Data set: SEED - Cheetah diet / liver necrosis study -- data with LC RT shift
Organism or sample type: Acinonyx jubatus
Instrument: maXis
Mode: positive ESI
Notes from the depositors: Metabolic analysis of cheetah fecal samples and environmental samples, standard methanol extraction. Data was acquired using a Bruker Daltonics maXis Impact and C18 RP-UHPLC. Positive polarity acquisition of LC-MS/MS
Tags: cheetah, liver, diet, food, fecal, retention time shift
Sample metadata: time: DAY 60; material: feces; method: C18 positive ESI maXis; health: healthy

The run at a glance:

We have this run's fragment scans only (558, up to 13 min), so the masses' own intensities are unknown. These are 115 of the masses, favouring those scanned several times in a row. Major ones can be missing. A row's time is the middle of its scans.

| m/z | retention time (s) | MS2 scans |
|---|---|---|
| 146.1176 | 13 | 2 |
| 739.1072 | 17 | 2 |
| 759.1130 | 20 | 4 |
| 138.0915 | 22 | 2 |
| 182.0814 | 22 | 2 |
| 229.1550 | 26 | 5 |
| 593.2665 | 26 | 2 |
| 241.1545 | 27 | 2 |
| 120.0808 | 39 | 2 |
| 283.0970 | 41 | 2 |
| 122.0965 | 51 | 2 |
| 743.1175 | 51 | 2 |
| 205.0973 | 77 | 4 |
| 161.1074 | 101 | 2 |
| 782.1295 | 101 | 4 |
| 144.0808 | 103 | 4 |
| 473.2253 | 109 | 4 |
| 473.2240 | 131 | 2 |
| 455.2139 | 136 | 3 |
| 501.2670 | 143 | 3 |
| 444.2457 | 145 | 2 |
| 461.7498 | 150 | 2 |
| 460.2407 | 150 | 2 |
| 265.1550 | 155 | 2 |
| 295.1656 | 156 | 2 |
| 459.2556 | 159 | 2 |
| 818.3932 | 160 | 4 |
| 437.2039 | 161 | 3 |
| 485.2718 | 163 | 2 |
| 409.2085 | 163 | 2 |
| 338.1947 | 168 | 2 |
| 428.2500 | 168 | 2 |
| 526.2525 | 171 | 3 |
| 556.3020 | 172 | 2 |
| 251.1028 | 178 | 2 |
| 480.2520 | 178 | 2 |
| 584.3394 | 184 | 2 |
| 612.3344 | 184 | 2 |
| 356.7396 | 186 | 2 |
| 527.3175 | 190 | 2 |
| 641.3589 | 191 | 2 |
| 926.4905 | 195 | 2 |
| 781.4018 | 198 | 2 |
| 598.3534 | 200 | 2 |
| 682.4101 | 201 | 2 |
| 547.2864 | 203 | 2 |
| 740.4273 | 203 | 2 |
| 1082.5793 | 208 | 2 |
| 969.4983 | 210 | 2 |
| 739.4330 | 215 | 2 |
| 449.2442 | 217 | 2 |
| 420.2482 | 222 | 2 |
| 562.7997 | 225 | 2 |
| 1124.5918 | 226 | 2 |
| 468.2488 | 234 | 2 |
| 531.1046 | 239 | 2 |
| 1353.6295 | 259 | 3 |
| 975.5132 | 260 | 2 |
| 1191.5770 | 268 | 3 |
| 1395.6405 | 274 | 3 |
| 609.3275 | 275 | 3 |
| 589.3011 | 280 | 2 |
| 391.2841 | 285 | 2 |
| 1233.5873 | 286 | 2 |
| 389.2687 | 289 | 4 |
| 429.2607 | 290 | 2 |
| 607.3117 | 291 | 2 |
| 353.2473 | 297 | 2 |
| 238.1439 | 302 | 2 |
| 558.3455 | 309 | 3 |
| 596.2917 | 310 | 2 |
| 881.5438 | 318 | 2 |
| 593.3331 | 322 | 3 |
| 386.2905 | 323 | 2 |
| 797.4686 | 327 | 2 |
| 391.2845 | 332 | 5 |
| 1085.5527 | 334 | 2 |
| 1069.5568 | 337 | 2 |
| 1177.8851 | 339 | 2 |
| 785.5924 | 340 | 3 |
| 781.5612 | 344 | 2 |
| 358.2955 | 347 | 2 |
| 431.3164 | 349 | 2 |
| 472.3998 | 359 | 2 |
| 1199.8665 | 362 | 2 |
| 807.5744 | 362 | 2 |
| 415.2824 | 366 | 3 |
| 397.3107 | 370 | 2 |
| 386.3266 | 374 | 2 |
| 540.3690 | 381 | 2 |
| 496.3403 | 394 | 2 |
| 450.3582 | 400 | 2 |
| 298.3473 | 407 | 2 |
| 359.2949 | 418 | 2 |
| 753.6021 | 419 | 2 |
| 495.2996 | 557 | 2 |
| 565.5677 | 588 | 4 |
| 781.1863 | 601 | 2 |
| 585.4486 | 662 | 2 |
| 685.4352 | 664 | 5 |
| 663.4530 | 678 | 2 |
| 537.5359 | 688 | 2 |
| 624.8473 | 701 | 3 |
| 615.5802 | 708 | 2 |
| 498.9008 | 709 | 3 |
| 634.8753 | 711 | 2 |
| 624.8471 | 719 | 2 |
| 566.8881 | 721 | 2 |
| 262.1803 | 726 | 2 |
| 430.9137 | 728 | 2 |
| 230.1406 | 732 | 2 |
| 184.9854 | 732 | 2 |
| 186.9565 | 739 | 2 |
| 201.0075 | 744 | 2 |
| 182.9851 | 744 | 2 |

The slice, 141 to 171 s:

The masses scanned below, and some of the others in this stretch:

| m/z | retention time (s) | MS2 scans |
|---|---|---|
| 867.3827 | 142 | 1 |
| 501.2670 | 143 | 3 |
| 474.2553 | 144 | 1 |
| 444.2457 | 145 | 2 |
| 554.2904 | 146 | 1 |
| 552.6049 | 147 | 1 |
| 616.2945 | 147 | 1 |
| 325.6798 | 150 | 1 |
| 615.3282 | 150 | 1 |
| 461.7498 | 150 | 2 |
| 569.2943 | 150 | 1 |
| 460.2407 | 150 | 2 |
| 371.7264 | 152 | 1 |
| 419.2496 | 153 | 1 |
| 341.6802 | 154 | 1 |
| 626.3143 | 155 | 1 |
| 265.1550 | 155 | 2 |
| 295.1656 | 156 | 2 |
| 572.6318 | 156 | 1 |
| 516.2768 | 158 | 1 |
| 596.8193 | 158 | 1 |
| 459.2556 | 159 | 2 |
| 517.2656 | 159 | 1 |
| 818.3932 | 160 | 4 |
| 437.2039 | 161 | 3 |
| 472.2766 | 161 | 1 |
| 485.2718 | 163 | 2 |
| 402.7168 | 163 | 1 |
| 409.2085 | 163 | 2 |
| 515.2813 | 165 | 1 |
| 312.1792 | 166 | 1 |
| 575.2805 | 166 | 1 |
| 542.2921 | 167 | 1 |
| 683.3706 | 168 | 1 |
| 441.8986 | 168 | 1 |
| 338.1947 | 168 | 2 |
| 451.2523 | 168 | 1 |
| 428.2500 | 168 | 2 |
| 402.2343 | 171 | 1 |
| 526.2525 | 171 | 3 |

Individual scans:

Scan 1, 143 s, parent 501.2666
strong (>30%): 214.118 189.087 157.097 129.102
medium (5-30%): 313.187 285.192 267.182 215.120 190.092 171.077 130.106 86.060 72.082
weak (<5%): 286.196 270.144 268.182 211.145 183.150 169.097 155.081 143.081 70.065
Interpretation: C21H37N6O8+; most likely C21H36N6O8 as [M+H]+. No structure assigned.
Chance of each structure for C21H36N6O8 [M+H]+: CC(C)C(NC(=O)CN)C(=O)NCC(=O)NC(C(=O)N1CC(O)CC1C(=O)NCC(=O)O)C(C)C (in silico) 0.14 | other 0.86
Fragment ions: m/z 86.060 C4H8NO+ | m/z 129.102 C6H13N2O+ | m/z 143.081 C6H11N2O2+ | m/z 157.097 C7H13N2O2+ | m/z 169.097 C8H13N2O2+ | m/z 171.077 C7H11N2O3+ | m/z 183.150 C10H19N2O+ | m/z 189.087 C7H13N2O4+ | m/z 211.145 C11H19N2O2+ | m/z 214.118 C9H16N3O3+ | m/z 267.182 C13H23N4O2+ | m/z 285.192 C13H25N4O3+

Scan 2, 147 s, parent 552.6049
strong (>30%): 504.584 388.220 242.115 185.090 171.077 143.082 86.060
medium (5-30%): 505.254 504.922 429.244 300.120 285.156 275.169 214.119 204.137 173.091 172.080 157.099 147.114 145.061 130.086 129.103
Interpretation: Small ions: 171.077 C7H11N2O3+, 145.061 C5H9N2O3+, 86.060 C4H8NO+. No formula scored well. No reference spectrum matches.

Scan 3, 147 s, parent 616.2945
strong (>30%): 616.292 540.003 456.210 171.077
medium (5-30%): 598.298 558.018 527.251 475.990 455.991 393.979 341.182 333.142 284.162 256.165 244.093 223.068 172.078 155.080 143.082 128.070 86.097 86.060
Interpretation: C25H42N7O11+; most likely C25H41N7O11 as [M+H]+. No structure assigned. Class: Polypeptides.
Fragment ions: m/z 86.060 C4H8NO+ | m/z 86.097 C5H12N+ | m/z 143.082 C6H11N2O2+ | m/z 171.077 C7H11N2O3+ | m/z 223.068 C5H11N4O6+ | m/z 284.162 C14H18N7+ | m/z 456.210 C19H30N5O8+ | m/z 616.292 C25H42N7O11+ precursor

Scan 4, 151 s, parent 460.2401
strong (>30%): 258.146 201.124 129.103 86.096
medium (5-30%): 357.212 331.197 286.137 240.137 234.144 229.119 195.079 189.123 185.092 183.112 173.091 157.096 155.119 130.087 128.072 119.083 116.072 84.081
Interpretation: Ion formula probably C19H34N5O8+.
Fragment ions: m/z 84.081 C5H10N+ | m/z 86.096 C5H12N+ | m/z 116.072 C5H10NO2+ | m/z 129.103 C6H13N2O+ | m/z 130.087 C6H12NO2+ | m/z 155.119 C8H15N2O+ | m/z 157.096 C7H13N2O2+ | m/z 173.091 C7H13N2O3+ | m/z 183.112 C9H15N2O2+ | m/z 185.092 C8H13N2O3+ | m/z 189.123 C8H17N2O3+ | m/z 195.079 C12H9N3+• | m/z 201.124 C9H17N2O3+ | m/z 229.119 C10H17N2O4+ | m/z 234.144 C9H20N3O4+ | m/z 258.146 C11H20N3O4+ | m/z 331.197 C14H27N4O5+ | m/z 357.212 C16H29N4O5+

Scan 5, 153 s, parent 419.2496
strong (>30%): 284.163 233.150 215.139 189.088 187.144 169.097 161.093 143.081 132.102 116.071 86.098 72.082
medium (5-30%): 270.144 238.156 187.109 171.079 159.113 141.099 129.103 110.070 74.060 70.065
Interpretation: C18H35N4O7+; most likely C18H34N4O7 as [M+H]+. No structure assigned.
Chance of each structure for C18H34N4O7 [M+H]+: CC(C)CC(NC(=O)C(NC(=O)C(CO)NC(=O)C(N)C(C)C)C(C)O)C(=O)O (in silico) 0.07 | CCC(C)C(NC(=O)C(NC(=O)C(CO)NC(=O)C(N)C(C)C)C(C)O)C(=O)O (in silico) 0.06 | other 0.87
Fragment ions: m/z 70.065 C4H8N+ | m/z 72.082 C4H10N+ | m/z 74.060 C3H8NO+ | m/z 116.071 C5H10NO2+ | m/z 129.103 C6H13N2O+ | m/z 132.102 C6H14NO2+ | m/z 143.081 C6H11N2O2+ | m/z 159.113 C7H15N2O2+ | m/z 161.093 C6H13N2O3+ | m/z 169.097 C8H13N2O2+ | m/z 171.079 C10H9N3+• | m/z 187.144 C9H19N2O2+ | m/z 189.088 C7H13N2O4+ | m/z 215.139 C10H19N2O3+ | m/z 233.150 C10H21N2O4+ | m/z 238.156 C14H22O3+• | m/z 270.144 C12H20N3O4+

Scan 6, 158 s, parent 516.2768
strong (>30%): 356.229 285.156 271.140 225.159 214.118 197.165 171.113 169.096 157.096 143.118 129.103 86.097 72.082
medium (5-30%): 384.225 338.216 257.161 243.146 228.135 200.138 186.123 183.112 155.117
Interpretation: Small ions: 86.097 C5H12N+, 72.082 C4H10N+. Possible markers: 86.097 (leucine or isoleucine immonium). No formula scored well. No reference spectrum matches.

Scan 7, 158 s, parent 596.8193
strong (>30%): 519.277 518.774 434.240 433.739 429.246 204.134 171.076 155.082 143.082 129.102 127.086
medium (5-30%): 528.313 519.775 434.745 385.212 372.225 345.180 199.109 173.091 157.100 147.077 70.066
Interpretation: Neutral losses: C6H6 to 518.774. Small ions: 173.091 C7H13N2O3+, 171.076 C7H11N2O3+, 129.102 C6H13N2O+. No formula scored well. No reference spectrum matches.

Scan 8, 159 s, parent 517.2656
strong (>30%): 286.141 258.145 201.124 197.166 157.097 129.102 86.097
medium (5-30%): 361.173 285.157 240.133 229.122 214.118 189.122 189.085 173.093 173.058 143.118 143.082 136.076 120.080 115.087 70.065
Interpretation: Small ions: 157.097 C7H13N2O2+, 143.082 C6H11N2O2+, 136.076 C8H10NO+, 129.102 C6H13N2O+, 120.080 C8H10N+, 115.087 C5H11N2O+, 86.097 C5H12N+, 70.065 C4H8N+. Possible markers: 136.076 (tyrosine immonium), 120.080 (phenylalanine immonium), 86.097 (leucine or isoleucine immonium). No formula scored well. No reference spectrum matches.

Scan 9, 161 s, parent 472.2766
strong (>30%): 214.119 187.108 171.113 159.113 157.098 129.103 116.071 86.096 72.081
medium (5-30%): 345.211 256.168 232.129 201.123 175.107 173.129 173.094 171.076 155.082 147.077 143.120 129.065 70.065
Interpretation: C21H38N5O7+; most likely C21H37N5O7 as [M+H]+. No structure assigned. This scan alone may not settle the call.
Fragment ions: m/z 70.065 C4H8N+ | m/z 72.081 C4H10N+ | m/z 86.096 C5H12N+ | m/z 116.071 C5H10NO2+ | m/z 129.065 C5H9N2O2+ | m/z 129.103 C6H13N2O+ | m/z 147.077 C5H11N2O3+ | m/z 155.082 C7H11N2O2+ | m/z 157.098 C7H13N2O2+ | m/z 159.113 C7H15N2O2+ | m/z 171.076 C7H11N2O3+ | m/z 171.113 C8H15N2O2+ | m/z 173.129 C8H17N2O2+ | m/z 187.108 C8H15N2O3+ | m/z 201.123 C9H17N2O3+ | m/z 214.119 C9H16N3O3+ | m/z 232.129 C9H18N3O4+

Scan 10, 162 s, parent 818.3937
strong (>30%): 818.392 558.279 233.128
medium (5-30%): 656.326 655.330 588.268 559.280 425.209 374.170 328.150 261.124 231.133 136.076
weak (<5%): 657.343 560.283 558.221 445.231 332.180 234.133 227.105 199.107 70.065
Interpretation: Ion formula probably C38H56N7O13+.
Fragment ions: m/z 70.065 C4H8N+ | m/z 136.076 C8H10NO+ | m/z 227.105 C11H11N6+ | m/z 231.133 C10H19N2O4+ | m/z 261.124 C14H17N2O3+ | m/z 374.170 C19H24N3O5+ | m/z 558.221 C26H32N5O9+ | m/z 657.343 C29H49N6O11+ | m/z 818.392 C38H56N7O13+ precursor

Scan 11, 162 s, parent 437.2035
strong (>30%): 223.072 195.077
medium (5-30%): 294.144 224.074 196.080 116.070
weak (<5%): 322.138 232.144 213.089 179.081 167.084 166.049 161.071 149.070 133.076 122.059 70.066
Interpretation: Ion formula probably C20H29N4O7+.
Fragment ions: m/z 116.070 C5H10NO2+ | m/z 133.076 C8H9N2+ | m/z 195.077 C9H11N2O3+ | m/z 223.072 C10H11N2O4+ | m/z 294.144 C14H20N3O4+

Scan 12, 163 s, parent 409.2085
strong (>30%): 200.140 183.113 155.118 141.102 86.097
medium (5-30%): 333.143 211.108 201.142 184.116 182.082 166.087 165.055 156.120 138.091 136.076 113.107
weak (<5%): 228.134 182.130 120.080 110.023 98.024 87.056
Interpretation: Tentatively Asn-Leu-Tyr, CC(C)CC(NC(=O)C(N)CC(N)=O)C(=O)NC(Cc1ccc(O)cc1)C(=O)O or a related isomer (C19H28N4O6, [M+H]+).
Chance of each structure for C19H28N4O6 [M+H]+: Asn-Leu-Tyr, CC(C)CC(NC(=O)C(N)CC(N)=O)C(=O)NC(Cc1ccc(O)cc1)C(=O)O 0.42 | Asn-Ile-Tyr, CCC(C)C(NC(=O)C(N)CC(N)=O)C(=O)NC(Cc1ccc(O)cc1)C(=O)O 0.10 | other 0.48
Fragment ions: m/z 86.097 C5H12N+ | m/z 87.056 C3H7N2O+ | m/z 113.107 C6H13N2+ | m/z 120.080 C8H10N+ | m/z 136.076 C8H10NO+ | m/z 138.091 C8H12NO+ | m/z 141.102 C7H13N2O+ | m/z 155.118 C8H15N2O+ | m/z 165.055 C9H9O3+ | m/z 166.087 C9H12NO2+ | m/z 182.082 C9H12NO3+ | m/z 182.130 C9H16N3O+ | m/z 183.113 C9H15N2O2+ | m/z 200.140 C9H18N3O2+ | m/z 211.108 C10H15N2O3+ | m/z 228.134 C10H18N3O3+ | m/z 333.143 C17H21N2O5+

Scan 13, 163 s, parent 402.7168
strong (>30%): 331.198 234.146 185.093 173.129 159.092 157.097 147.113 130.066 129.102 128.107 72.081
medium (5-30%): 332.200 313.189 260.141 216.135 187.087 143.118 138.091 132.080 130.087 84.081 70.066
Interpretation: Small ions: 173.129 C8H17N2O2+, 159.092 C10H11N2+, 143.118 C7H15N2O+, 138.091 C8H12NO+, 132.080 C9H10N+, 130.066 C9H8N+, 129.102 C6H13N2O+, 84.081 C5H10N+, 72.081 C4H10N+, 70.066 C4H8N+. Possible markers: 159.092 (tryptophan immonium), 130.066 (indole methylene), 84.081 (lysine or pipecolate immonium). No formula scored well. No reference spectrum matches.

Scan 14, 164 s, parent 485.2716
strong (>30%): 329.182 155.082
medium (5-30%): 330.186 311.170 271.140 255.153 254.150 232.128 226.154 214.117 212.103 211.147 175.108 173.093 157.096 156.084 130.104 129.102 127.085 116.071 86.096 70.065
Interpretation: C21H37N6O7+; most likely C21H36N6O7 as [M+H]+. No structure assigned.
Fragment ions: m/z 70.065 C4H8N+ | m/z 86.096 C5H12N+ | m/z 116.071 C5H10NO2+ | m/z 129.102 C6H13N2O+ | m/z 155.082 C7H11N2O2+ | m/z 173.093 C7H13N2O3+ | m/z 175.108 C7H15N2O3+ | m/z 212.103 C9H14N3O3+ | m/z 226.154 C11H20N3O2+ | m/z 232.128 C9H18N3O4+ | m/z 254.150 C12H20N3O3+ | m/z 271.140 C11H19N4O4+ | m/z 329.182 C14H25N4O5+

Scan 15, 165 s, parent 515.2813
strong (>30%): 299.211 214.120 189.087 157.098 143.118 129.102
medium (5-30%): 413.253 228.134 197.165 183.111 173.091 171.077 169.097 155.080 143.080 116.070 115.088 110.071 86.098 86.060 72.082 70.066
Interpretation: Ion formula probably C25H40N4NaO6+. This spectrum alone may not be enough to confirm it.
Fragment ions: m/z 86.060 C4H8NO+ | m/z 110.071 C5H8N3+ | m/z 116.070 C5H10NO2+ | m/z 129.102 C6H13N2O+ | m/z 143.118 C7H15N2O+ | m/z 157.098 C7H13N2O2+ | m/z 169.097 C8H13N2O2+ | m/z 171.077 C7H11N2O3+ | m/z 173.091 C7H13N2O3+ | m/z 183.111 C7H16N2NaO2+ | m/z 189.087 C7H13N2O4+ | m/z 197.165 C11H21N2O+ | m/z 214.120 C12H17NNaO+ | m/z 228.134 C10H18N3O3+ | m/z 299.211 C19H27N2O+

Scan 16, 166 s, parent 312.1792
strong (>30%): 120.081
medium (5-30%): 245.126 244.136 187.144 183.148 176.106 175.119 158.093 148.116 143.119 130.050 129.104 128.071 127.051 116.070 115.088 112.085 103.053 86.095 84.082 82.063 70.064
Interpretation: Small ions: 130.050 C5H8NO3+, 128.071 C6H10NO2+, 120.081 C8H10N+, 116.070 C5H10NO2+, 70.064 C4H8N+. Possible markers: 120.081 (phenylalanine immonium). No formula scored well. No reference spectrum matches.

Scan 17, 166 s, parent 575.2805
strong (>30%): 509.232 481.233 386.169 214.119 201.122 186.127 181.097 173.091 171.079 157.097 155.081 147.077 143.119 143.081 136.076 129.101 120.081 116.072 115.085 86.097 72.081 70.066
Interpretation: Ion formula probably C27H39N6O8+. This spectrum alone may not be enough to confirm it.
Chance of each structure for C27H38N6O8 [M+H]+: O=C1CCC(C(=O)NCC(=O)N2CCCC2C(=O)N2CCCC2C(=O)N2CCCC2C(=O)N2CCCC2C(=O)O)N1 (in silico) 0.10 | other 0.90
Fragment ions: m/z 70.066 C4H8N+ | m/z 72.081 C4H10N+ | m/z 86.097 C5H12N+ | m/z 116.072 C5H10NO2+ | m/z 120.081 C8H10N+ | m/z 136.076 C8H10NO+ | m/z 143.081 C6H11N2O2+ | m/z 143.119 C7H15N2O+ | m/z 147.077 C5H11N2O3+ | m/z 155.081 C5H9N5O+• | m/z 157.097 C7H13N2O2+ | m/z 171.079 C10H9N3+• | m/z 181.097 C9H13N2O2+ | m/z 186.127 C13H16N+ | m/z 214.119 C9H16N3O3+ | m/z 481.233 C25H31N5O5+•

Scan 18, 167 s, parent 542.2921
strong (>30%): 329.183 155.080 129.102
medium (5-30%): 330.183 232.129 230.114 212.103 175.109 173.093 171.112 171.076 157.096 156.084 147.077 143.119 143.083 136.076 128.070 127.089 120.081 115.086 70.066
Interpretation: Small ions: 171.076 C7H11N2O3+, 143.119 C7H15N2O+, 136.076 C8H10NO+, 120.081 C8H10N+. Possible markers: 120.081 (phenylalanine immonium). No formula scored well. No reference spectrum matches.

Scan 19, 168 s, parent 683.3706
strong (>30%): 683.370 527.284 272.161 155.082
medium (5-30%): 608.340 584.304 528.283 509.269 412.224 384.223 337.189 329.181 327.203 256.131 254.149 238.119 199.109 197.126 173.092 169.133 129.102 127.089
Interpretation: Neutral losses: C2H5NO2 to 608.340. Small ions: 173.092 C7H13N2O3+, 155.082 C7H11N2O2+. No formula scored well. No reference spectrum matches.

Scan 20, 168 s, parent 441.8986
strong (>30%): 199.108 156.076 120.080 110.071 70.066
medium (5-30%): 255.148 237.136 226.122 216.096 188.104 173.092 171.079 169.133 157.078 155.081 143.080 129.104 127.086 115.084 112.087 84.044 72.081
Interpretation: Small ions: 173.092 C7H13N2O3+, 155.081 C7H11N2O2+, 120.080 C8H10N+, 112.087 C5H10N3+, 110.071 C5H8N3+, 84.044 C4H6NO+, 72.081 C4H10N+. Possible markers: 120.080 (phenylalanine immonium), 110.071 (histidine immonium), 84.044 (glutamate or glutamine fragment). No formula scored well. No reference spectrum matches.

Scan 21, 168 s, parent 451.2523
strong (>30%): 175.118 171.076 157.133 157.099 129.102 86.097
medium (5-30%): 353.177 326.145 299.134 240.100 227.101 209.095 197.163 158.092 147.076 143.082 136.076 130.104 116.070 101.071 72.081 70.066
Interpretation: Small ions: 171.076 C7H11N2O3+, 147.076 C5H11N2O3+, 143.082 C6H11N2O2+, 136.076 C8H10NO+, 101.071 C4H9N2O+, 86.097 C5H12N+, 72.081 C4H10N+, 70.066 C4H8N+. Possible markers: 136.076 (tyrosine immonium), 86.097 (leucine or isoleucine immonium), 70.066 (proline immonium). No formula scored well. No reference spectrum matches.

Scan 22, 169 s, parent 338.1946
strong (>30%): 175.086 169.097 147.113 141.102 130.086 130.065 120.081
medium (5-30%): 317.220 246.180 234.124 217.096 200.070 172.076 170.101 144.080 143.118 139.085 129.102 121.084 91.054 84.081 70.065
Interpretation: Ion formula probably C16H29NNaO5+. Another ion of the same compound would help confirm this.

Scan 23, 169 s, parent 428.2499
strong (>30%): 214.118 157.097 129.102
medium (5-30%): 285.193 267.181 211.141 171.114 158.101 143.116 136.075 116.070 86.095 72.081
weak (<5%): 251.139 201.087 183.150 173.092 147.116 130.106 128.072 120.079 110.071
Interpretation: Tentatively CC(C)C(NC(=O)CN)C(=O)NCC(=O)NC(C(=O)N1CCCC1C(=O)O)C(C)C or a related isomer (C19H33N5O6, [M+H]+).
Fragment ions: m/z 72.081 C4H10N+ | m/z 110.071 C5H8N3+ | m/z 116.070 C5H10NO2+ | m/z 129.102 C6H13N2O+ | m/z 136.075 C8H10NO+ | m/z 157.097 C7H13N2O2+ | m/z 171.114 C8H15N2O2+ | m/z 173.092 C7H13N2O3+ | m/z 183.150 C10H19N2O+ | m/z 211.141 C6H19N4O4+ | m/z 214.118 C9H16N3O3+ | m/z 251.139 C13H19N2O3+

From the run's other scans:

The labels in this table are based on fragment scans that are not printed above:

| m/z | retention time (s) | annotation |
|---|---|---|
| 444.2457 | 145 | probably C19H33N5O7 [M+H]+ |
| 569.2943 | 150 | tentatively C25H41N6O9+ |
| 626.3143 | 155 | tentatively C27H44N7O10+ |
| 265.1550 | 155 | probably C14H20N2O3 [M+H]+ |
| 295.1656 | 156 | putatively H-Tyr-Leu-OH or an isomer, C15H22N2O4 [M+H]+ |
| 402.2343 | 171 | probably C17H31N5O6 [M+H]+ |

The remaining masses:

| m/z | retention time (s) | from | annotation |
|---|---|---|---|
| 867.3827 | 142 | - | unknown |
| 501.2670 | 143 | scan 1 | probably C21H36N6O8 [M+H]+ |
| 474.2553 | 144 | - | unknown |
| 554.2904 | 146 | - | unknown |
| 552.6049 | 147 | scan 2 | unknown |
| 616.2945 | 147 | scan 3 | probably C25H41N7O11 [M+H]+ |
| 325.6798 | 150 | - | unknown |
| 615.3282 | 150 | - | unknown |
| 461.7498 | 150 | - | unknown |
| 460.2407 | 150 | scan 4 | tentatively C19H34N5O8+ |
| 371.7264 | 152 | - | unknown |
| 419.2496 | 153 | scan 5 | probably C18H34N4O7 [M+H]+ |
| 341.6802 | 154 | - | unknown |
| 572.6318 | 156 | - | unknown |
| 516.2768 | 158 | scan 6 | unknown |
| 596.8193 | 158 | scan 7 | unknown |
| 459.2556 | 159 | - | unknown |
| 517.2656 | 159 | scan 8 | unknown |
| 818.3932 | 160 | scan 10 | tentatively C38H56N7O13+ |
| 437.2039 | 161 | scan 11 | tentatively C20H29N4O7+ |
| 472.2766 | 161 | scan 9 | probably C21H37N5O7 [M+H]+ |
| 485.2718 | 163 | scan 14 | probably C21H36N6O7 [M+H]+ |
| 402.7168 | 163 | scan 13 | unknown |
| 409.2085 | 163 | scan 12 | tentatively Asn-Leu-Tyr or an isomer, C19H28N4O6 [M+H]+ |
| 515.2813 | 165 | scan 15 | tentatively C25H40N4NaO6+ |
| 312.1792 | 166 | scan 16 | unknown |
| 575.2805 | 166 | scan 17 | tentatively C27H39N6O8+ |
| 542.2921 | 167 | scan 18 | unknown |
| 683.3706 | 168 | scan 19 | unknown |
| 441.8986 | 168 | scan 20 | unknown |
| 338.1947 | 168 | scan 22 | tentatively C16H29NNaO5+ |
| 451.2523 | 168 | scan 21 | unknown |
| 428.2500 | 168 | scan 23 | tentatively CC(C)C(NC(=O)CN)C(=O)NCC(=O)NC(C(=O)N1CCCC1C(=O)O)C(C)C or an isomer, C19H33N5O6 [M+H]+ |
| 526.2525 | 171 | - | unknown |